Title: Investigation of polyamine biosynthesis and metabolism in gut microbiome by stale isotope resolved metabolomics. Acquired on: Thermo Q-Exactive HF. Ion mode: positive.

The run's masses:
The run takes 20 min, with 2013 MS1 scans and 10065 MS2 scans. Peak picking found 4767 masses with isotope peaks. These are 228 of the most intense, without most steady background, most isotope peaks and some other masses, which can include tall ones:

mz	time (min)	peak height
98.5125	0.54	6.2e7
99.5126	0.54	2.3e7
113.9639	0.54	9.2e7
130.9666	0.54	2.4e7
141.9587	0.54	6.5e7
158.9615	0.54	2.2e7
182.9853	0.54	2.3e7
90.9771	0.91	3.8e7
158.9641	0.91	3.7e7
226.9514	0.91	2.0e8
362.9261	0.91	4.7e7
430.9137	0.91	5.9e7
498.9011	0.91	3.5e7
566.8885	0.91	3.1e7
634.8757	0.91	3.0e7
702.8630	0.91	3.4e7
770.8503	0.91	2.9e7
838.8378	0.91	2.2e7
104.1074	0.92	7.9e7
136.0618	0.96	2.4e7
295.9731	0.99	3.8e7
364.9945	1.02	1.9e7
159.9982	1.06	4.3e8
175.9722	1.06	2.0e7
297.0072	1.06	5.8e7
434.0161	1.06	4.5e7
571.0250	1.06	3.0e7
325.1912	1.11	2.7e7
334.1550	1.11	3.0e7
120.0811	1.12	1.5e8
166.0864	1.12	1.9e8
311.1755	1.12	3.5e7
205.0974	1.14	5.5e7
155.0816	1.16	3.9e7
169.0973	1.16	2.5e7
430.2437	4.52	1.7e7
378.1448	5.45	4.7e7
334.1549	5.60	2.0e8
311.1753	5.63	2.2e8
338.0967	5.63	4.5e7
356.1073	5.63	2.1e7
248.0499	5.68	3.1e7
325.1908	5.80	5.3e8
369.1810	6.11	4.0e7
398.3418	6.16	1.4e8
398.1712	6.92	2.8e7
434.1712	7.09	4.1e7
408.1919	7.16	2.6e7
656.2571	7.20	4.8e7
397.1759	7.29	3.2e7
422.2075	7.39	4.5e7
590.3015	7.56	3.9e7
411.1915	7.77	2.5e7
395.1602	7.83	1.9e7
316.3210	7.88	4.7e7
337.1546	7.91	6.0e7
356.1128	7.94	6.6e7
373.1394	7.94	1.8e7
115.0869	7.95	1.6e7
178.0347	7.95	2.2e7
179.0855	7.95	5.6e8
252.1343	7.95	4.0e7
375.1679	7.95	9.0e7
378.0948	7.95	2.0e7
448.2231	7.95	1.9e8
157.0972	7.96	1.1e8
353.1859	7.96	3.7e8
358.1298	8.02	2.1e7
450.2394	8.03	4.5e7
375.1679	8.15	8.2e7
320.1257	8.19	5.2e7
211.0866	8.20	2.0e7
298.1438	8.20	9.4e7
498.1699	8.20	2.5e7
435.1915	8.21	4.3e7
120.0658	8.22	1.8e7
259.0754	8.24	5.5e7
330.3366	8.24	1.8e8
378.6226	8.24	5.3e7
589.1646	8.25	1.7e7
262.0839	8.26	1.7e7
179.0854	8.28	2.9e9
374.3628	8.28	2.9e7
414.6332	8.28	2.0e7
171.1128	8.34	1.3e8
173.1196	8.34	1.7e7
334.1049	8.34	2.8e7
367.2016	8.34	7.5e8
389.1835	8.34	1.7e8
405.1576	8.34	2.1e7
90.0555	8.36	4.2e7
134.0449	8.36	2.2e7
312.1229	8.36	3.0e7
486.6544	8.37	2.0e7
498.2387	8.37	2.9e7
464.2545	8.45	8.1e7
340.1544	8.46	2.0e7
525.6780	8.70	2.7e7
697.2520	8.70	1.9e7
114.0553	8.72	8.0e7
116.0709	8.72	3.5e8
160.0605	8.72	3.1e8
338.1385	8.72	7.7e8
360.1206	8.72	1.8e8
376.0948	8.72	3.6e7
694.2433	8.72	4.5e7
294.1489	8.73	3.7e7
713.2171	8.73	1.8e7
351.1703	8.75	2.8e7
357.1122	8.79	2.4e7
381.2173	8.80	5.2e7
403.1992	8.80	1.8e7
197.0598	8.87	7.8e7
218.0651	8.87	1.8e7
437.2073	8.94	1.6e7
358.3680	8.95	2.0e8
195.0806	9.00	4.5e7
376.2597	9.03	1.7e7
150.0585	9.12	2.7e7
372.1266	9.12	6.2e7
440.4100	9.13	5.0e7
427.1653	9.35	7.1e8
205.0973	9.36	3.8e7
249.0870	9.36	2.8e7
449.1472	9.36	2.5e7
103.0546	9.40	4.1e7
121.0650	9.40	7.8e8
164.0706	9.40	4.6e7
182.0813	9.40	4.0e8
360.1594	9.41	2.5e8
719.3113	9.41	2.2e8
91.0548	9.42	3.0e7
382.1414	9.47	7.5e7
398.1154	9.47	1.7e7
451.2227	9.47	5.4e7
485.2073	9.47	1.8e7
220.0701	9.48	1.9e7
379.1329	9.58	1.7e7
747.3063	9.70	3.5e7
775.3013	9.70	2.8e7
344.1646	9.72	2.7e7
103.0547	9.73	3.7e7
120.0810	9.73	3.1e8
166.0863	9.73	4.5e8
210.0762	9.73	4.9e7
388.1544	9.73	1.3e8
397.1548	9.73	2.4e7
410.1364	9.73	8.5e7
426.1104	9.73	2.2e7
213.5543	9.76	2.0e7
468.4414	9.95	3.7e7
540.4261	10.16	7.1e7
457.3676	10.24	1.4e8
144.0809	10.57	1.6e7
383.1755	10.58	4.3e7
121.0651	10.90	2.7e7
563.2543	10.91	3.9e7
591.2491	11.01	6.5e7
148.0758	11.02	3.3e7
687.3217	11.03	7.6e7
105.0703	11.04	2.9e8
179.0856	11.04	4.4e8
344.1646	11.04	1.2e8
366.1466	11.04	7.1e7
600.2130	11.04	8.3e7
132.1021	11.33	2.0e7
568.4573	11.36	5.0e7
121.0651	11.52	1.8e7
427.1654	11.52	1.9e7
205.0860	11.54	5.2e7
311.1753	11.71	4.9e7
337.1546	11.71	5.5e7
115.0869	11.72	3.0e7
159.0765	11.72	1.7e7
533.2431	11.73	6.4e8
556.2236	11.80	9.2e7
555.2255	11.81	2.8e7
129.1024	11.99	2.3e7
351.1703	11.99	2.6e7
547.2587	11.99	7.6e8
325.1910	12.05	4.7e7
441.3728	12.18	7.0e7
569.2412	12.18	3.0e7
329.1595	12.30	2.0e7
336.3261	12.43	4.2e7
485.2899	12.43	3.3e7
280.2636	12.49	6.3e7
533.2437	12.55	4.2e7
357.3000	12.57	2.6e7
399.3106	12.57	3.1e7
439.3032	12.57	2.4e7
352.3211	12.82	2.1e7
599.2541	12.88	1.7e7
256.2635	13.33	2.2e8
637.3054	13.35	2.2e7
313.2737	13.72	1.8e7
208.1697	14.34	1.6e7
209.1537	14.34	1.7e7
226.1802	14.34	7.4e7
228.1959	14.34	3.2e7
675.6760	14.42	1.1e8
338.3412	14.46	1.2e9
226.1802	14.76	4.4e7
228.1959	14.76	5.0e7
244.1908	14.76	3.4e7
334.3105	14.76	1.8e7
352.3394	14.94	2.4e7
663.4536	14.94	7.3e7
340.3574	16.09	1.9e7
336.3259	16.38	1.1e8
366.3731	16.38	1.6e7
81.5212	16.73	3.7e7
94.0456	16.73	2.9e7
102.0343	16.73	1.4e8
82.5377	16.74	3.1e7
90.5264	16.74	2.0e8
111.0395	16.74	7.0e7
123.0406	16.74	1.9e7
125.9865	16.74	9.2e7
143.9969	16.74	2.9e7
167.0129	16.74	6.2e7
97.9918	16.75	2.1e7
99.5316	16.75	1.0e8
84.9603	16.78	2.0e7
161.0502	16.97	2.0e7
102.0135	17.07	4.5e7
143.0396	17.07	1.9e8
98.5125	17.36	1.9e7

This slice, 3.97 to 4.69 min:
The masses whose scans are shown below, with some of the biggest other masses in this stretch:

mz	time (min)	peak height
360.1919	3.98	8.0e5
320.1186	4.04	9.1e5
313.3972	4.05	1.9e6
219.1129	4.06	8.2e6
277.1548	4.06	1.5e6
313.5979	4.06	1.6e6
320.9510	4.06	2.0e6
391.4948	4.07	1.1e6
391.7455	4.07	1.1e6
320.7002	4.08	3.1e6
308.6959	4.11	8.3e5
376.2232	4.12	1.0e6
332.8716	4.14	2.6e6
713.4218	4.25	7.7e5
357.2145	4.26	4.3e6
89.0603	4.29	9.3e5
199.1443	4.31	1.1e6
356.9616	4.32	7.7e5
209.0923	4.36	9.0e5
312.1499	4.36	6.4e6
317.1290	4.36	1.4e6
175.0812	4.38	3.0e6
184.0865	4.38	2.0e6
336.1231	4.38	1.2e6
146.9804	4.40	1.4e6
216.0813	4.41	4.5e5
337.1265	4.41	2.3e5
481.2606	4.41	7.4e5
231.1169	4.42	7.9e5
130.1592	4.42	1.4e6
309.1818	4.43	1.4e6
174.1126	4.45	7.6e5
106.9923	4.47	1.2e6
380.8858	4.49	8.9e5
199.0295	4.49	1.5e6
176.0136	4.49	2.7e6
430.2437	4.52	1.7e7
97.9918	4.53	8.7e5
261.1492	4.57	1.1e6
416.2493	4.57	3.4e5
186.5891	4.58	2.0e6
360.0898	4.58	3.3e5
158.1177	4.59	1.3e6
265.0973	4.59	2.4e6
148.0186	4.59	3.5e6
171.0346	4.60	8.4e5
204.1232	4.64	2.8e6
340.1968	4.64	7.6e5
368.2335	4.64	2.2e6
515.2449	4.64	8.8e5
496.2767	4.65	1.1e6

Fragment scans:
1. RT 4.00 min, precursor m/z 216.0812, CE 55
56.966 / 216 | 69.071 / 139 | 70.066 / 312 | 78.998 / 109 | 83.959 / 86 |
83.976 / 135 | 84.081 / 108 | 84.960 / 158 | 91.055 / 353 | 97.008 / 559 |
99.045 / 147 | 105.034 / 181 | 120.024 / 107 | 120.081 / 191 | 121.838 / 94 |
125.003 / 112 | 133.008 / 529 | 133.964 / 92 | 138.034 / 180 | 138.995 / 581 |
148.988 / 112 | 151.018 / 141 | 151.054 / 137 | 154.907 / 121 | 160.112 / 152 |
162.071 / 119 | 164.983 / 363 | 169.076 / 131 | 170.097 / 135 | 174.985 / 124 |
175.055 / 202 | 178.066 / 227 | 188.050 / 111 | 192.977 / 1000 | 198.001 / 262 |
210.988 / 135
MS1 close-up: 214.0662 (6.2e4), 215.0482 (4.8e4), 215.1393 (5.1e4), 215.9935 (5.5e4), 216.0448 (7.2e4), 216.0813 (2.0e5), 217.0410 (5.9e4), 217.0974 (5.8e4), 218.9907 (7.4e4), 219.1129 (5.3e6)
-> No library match. No confident formula. Mass differences fit C2H4 to 188.050, C6H6 to 138.034. Low-mass fragments fit 120.081 C8H10N+, 99.045 C5H7O2+, 91.055 C7H7+, 84.081 C5H10N+, 70.066 C4H8N+, 69.071 C5H9+.

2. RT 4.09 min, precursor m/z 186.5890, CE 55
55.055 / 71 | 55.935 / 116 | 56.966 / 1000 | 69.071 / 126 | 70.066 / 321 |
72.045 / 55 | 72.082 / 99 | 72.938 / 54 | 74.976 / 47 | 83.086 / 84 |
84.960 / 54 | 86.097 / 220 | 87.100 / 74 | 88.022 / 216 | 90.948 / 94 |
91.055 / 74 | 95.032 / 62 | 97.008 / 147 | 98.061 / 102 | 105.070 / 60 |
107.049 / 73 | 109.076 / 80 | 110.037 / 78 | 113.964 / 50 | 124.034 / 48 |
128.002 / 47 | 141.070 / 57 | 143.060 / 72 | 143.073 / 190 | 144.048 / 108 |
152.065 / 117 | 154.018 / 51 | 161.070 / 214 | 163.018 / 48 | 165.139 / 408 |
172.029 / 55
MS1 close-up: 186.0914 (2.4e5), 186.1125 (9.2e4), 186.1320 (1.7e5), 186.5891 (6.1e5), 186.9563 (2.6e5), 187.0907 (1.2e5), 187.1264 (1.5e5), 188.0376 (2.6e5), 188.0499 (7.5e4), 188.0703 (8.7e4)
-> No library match. No confident formula. The spectrum may be mixed.

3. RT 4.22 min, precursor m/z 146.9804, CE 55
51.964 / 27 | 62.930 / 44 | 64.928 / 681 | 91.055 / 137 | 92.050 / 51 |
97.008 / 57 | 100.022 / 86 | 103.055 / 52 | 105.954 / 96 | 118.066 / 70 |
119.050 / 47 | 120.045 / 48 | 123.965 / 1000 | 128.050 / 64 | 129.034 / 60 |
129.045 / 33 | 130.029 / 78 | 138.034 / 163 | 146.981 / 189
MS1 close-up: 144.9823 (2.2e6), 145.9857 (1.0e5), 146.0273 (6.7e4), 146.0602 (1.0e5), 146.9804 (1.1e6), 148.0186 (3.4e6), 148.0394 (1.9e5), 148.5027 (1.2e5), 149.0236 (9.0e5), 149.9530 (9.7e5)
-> Likely inorganic or metal-containing ion. (p = 0.80)

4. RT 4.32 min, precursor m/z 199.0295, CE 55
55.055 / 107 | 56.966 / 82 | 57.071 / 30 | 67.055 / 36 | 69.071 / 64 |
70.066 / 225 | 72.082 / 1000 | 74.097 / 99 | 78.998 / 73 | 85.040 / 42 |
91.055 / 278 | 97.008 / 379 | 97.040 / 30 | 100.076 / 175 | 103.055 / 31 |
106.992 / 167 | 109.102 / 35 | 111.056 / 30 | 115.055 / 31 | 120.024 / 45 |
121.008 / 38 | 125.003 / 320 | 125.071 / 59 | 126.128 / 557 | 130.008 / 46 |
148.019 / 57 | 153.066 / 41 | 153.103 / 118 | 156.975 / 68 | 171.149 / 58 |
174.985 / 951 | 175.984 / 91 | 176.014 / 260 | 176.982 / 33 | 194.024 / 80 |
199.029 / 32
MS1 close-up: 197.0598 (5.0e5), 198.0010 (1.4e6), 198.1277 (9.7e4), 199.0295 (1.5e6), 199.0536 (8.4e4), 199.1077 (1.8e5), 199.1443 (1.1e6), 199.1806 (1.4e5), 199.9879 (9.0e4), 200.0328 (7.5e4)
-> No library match. No confident formula. The spectrum may be mixed.

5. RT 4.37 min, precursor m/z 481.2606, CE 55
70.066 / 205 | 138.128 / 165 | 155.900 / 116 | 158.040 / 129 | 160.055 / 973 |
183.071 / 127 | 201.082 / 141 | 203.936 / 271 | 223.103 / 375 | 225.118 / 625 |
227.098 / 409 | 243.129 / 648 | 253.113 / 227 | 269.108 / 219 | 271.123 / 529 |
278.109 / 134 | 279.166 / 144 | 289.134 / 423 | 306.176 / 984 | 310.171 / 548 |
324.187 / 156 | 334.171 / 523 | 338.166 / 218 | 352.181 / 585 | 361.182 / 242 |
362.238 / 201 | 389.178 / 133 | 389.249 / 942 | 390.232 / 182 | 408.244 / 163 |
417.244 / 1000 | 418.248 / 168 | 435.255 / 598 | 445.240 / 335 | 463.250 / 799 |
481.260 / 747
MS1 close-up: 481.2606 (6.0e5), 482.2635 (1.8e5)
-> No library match. No confident formula. Low-mass fragments fit 138.128 C9H16N+.

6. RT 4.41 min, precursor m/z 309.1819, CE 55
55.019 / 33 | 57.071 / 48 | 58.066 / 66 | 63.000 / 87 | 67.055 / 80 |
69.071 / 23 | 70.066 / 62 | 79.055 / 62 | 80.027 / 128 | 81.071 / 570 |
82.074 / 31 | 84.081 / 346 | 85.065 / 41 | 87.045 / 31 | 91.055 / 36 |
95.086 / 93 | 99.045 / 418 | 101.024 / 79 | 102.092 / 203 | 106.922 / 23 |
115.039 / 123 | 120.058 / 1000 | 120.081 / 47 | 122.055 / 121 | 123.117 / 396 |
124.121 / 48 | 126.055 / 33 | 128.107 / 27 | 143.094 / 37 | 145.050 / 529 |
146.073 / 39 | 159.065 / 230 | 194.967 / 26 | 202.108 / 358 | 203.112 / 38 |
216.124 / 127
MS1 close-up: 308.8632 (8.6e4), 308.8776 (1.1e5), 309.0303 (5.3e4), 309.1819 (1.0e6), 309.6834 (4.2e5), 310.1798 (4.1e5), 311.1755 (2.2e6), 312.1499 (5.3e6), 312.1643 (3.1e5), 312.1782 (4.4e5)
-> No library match. Candidate ion formulas, none certain: C16H25N2O4+ 0.11. Low-mass fragments fit 123.117 C9H15+, 115.039 C5H7O3+, 102.092 C5H12NO+, 101.024 C4H5O3+, 99.045 C5H7O2+, 95.086 C7H11+, 84.081 C5H10N+, 81.071 C6H9+, 79.055 C6H7+.

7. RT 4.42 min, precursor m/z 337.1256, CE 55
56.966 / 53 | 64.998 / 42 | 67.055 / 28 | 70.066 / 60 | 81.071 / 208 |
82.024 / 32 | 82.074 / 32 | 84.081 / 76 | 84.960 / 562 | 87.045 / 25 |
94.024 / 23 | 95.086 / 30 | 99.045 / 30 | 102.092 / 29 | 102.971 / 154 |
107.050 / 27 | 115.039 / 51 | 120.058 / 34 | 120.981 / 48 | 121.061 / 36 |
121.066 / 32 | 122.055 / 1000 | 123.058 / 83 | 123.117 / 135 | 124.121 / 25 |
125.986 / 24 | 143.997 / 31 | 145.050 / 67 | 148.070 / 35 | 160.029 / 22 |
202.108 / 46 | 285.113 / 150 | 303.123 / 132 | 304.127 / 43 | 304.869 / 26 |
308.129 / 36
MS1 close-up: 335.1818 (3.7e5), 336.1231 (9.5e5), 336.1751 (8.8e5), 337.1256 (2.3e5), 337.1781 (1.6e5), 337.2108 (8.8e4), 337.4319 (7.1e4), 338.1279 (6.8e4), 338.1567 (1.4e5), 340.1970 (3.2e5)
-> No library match. No confident formula. Low-mass fragments fit 123.117 C9H15+, 115.039 C5H7O3+, 84.081 C5H10N+, 81.071 C6H9+, 70.066 C4H8N+. The spectrum may be mixed.

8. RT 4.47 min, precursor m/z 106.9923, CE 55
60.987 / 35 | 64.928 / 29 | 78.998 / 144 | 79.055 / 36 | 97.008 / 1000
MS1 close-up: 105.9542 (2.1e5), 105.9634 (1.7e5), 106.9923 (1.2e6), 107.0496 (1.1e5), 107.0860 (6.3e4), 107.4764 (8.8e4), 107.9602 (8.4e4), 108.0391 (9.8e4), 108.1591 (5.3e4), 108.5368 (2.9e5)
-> Probably not a sample metabolite as such: aluminium adduct ion, AlCH4O4+. (p = 0.80)

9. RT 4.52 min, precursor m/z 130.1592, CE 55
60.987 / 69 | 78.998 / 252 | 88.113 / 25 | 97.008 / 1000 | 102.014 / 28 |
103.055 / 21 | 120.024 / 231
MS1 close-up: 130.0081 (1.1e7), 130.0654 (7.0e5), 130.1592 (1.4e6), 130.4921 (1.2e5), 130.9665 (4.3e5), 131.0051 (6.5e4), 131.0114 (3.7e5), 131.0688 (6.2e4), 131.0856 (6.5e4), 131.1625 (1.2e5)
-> Tentative composition C8H20N+. Some main peaks are unassigned, so the spectrum may be mixed. The spectrum may be mixed.

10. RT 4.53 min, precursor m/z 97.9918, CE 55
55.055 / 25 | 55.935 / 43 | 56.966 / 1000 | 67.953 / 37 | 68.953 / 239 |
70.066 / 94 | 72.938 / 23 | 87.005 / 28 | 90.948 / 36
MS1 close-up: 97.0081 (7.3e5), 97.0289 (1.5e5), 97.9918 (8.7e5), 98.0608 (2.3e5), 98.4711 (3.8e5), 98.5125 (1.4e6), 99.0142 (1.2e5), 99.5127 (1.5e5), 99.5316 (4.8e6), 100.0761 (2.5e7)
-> Likely inorganic or metal-containing ion. (p = 0.80) The spectrum may be mixed.

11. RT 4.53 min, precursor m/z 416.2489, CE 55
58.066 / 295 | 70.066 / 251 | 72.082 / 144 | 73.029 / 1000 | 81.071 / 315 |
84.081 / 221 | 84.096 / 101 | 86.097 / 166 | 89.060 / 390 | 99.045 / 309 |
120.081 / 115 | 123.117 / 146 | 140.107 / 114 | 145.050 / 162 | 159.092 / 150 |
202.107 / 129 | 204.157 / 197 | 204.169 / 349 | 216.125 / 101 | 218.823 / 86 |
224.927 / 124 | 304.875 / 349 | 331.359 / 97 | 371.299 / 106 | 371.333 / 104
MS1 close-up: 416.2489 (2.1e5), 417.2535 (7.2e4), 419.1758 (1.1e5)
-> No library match. No confident formula. Low-mass fragments fit 159.092 C10H11N2+, 123.117 C9H15+, 120.081 C8H10N+, 99.045 C5H7O2+, 89.060 C4H9O2+, 86.097 C5H12N+, 84.081 C5H10N+, 81.071 C6H9+, 73.029 C3H5O2+, 72.082 C4H10N+, 70.066 C4H8N+.

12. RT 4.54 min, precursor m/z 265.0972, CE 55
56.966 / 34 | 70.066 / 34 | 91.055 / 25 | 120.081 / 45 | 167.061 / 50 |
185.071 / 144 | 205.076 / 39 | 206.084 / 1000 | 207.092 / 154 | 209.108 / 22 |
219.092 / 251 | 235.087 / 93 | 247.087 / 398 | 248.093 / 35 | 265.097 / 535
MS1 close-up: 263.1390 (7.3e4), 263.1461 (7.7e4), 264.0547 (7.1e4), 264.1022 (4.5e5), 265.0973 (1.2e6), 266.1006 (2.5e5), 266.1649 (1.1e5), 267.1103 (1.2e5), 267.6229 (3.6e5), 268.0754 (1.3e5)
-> Likely Perlolyrine, OCc1ccc(-c2nccc3c2[nH]c2ccccc23)o1 (C16H12N2O2, [M+H]+). (p = 0.73).
Assigned peaks:
167.061: C11H7N2+ loss of C5H6O2
185.071: C11H9N2O+ loss of C5H4O
206.084: C14H10N2+•
207.092: C14H11N2+ loss of C2H2O2
219.092: C15H11N2+ loss of CH2O2
235.087: C15H11N2O+ loss of CH2O
247.087: C16H11N2O+ loss of H2O
265.097: C16H13N2O2+ (precursor)
Structure candidates for C16H12N2O2 [M+H]+, most likely first:
Perlolyrine, OCc1ccc(-c2nccc3c2[nH]c2ccccc23)o1 (0.73)
something else (0.27)

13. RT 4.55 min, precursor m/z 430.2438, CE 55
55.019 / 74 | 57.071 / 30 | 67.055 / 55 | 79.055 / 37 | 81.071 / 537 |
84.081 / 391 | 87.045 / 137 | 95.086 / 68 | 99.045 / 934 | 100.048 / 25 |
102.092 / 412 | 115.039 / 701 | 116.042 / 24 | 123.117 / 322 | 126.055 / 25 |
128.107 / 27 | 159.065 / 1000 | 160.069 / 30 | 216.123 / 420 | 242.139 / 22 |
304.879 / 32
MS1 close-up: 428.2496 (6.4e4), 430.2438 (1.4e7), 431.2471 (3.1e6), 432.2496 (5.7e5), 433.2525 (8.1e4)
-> Tentatively COC(=O)CCC(=O)OCCN1C(C)(C)CC(OC(=O)CCC(=O)OC)CC1(C)C or a related isomer (C21H35NO8, [M+H]+). (p = 0.52).
Assigned peaks:
55.019: C3H3O+
67.055: C5H7+
81.071: C6H9+
84.081: C5H10N+
87.045: C4H7O2+
95.086: C7H11+
99.045: C5H7O2+
102.092: C5H12NO+
115.039: C5H7O3+
123.117: C9H15+
159.065: C7H11O4+
216.123: C10H18NO4+
Structure candidates for C21H35NO8 [M+H]+, most likely first:
COC(=O)CCC(=O)OCCN1C(C)(C)CC(OC(=O)CCC(=O)OC)CC1(C)C (0.47)
something else (0.53)

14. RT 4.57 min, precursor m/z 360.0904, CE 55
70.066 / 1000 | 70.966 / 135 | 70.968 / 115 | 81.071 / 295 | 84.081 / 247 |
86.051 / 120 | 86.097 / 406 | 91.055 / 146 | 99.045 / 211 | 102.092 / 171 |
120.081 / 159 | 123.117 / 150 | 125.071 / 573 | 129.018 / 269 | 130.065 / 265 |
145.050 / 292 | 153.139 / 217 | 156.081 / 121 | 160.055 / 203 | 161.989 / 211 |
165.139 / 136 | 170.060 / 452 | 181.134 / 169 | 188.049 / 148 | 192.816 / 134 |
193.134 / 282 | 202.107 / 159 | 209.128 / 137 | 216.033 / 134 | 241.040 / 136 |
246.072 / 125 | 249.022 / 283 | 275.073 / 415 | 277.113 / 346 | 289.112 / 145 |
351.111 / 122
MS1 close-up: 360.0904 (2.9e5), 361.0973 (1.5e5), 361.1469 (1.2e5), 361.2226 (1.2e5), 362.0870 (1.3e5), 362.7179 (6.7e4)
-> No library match. No confident formula. Low-mass fragments fit 153.139 C9H17N2+, 130.065 C9H8N+, 125.071 C6H9N2O+, 123.117 C9H15+, 102.092 C5H12NO+, 99.045 C5H7O2+, 91.055 C7H7+, 86.097 C5H12N+, 84.081 C5H10N+, 81.071 C6H9+, 70.066 C4H8N+.

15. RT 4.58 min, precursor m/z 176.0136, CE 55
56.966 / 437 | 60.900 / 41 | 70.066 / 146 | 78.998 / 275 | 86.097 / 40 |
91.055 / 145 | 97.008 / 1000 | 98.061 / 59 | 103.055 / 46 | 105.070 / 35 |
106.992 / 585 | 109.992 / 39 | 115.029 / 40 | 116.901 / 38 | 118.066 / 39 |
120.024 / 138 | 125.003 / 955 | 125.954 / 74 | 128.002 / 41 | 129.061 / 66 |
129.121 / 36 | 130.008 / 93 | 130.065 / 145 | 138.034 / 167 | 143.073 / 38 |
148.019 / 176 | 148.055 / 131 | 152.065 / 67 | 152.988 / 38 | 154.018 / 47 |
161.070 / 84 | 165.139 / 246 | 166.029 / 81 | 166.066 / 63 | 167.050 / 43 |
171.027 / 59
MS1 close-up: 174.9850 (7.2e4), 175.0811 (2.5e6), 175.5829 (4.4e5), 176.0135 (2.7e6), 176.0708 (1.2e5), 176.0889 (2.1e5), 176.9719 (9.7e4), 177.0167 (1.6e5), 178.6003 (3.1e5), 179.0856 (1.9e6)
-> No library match. No confident formula. Mass differences fit CO to 148.019.

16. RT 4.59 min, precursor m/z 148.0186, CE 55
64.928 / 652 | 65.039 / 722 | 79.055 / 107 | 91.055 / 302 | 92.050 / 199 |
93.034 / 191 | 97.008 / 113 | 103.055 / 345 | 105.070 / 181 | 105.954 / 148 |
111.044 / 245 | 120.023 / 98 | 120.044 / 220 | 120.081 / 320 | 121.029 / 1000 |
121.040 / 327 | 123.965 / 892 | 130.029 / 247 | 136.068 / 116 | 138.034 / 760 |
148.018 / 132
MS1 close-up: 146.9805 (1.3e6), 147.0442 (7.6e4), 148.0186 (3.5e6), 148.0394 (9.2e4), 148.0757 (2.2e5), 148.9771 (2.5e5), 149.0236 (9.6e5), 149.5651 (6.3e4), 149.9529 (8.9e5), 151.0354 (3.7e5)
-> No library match. No confident formula.

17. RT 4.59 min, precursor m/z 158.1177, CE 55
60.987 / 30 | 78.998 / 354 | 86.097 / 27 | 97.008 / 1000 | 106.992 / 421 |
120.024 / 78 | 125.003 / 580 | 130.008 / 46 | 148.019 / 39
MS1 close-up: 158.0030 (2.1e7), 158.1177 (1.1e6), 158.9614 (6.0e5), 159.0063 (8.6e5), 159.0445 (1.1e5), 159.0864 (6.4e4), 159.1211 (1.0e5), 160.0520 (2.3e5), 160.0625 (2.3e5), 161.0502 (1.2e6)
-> Tentative composition C8H16NO2+. Some main peaks are unassigned, so the spectrum may be mixed. The spectrum may be mixed.

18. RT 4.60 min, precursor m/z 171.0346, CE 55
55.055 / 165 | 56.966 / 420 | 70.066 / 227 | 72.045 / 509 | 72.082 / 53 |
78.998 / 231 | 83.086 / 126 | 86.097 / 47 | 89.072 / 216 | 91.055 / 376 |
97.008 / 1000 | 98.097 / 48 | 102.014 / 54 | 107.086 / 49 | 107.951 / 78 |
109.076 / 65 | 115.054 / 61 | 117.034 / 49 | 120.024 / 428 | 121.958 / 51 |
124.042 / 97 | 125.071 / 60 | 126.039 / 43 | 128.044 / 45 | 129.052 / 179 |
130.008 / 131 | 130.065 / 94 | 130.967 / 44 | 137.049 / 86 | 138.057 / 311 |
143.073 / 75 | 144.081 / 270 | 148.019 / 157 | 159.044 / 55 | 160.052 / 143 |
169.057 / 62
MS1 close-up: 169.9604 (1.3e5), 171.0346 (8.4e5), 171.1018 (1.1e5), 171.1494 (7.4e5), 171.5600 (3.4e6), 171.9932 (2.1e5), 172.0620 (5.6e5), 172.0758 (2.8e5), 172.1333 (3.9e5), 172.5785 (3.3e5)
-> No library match. No confident formula. Low-mass fragments fit 91.055 C7H7+. The spectrum may be mixed.

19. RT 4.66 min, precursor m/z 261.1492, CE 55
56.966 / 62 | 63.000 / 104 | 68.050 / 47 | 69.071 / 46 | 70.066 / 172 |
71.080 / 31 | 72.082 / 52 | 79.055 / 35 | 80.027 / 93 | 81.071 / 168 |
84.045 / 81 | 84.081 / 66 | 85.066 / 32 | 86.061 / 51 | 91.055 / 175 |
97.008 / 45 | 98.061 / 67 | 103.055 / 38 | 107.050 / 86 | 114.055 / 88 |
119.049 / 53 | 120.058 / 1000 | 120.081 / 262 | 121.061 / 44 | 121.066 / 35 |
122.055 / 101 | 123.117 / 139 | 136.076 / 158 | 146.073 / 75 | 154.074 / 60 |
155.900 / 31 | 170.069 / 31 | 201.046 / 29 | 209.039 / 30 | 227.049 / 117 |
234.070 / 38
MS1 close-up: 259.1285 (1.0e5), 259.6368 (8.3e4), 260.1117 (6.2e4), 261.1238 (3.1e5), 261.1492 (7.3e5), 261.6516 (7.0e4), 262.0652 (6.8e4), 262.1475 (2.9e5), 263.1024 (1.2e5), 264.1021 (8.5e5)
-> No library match. No confident formula. Low-mass fragments fit 123.117 C9H15+, 107.050 C7H7O+, 98.061 C5H8NO+, 91.055 C7H7+, 86.061 C4H8NO+, 84.081 C5H10N+, 84.045 C4H6NO+, 81.071 C6H9+, 72.082 C4H10N+, 70.066 C4H8N+.

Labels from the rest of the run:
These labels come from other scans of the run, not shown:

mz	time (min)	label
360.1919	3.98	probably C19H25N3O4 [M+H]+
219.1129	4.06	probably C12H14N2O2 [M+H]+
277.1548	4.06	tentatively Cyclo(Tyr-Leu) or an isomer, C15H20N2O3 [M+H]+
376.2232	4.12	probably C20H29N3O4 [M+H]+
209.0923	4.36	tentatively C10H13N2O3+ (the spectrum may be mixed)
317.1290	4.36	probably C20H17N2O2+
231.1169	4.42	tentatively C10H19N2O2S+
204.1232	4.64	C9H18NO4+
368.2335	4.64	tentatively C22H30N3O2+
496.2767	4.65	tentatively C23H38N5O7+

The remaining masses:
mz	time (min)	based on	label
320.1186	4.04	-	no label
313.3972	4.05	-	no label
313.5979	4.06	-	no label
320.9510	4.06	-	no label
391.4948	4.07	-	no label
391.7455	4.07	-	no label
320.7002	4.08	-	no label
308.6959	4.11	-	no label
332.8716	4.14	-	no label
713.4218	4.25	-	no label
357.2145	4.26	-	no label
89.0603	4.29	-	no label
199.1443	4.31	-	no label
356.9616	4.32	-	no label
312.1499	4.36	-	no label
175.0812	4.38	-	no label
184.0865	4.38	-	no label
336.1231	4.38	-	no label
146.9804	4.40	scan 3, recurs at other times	probably an inorganic or metal-containing ion (perhaps background, or a peak's tail)
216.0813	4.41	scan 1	no label
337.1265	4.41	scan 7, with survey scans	probably an isotope peak of 336.1231
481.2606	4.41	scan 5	no label
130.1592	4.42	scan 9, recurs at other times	tentatively C8H20N+ (the spectrum may be mixed) (perhaps background, or a peak's tail)
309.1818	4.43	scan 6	no label
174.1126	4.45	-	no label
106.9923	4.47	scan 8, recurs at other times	probably an aluminium adduct ion (perhaps background, or a peak's tail)
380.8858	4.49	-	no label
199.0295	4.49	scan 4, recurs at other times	no label (perhaps background, or a peak's tail)
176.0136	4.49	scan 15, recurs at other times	no label (perhaps background, or a peak's tail)
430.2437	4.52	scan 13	tentatively COC(=O)CCC(=O)OCCN1C(C)(C)CC(OC(=O)CCC(=O)OC)CC1(C)C or an isomer, C21H35NO8 [M+H]+, usually a lab contaminant
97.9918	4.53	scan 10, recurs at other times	probably an inorganic or metal-containing ion (perhaps background, or a peak's tail)
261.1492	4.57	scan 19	no label
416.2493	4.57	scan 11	no label
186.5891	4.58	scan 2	no label
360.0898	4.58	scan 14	no label
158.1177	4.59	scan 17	tentatively C8H16NO2+ (the spectrum may be mixed)
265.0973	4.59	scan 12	likely Perlolyrine, C16H12N2O2 [M+H]+
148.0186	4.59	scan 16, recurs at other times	no label (perhaps background, or a peak's tail)
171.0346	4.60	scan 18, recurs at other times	no label (perhaps background, or a peak's tail)
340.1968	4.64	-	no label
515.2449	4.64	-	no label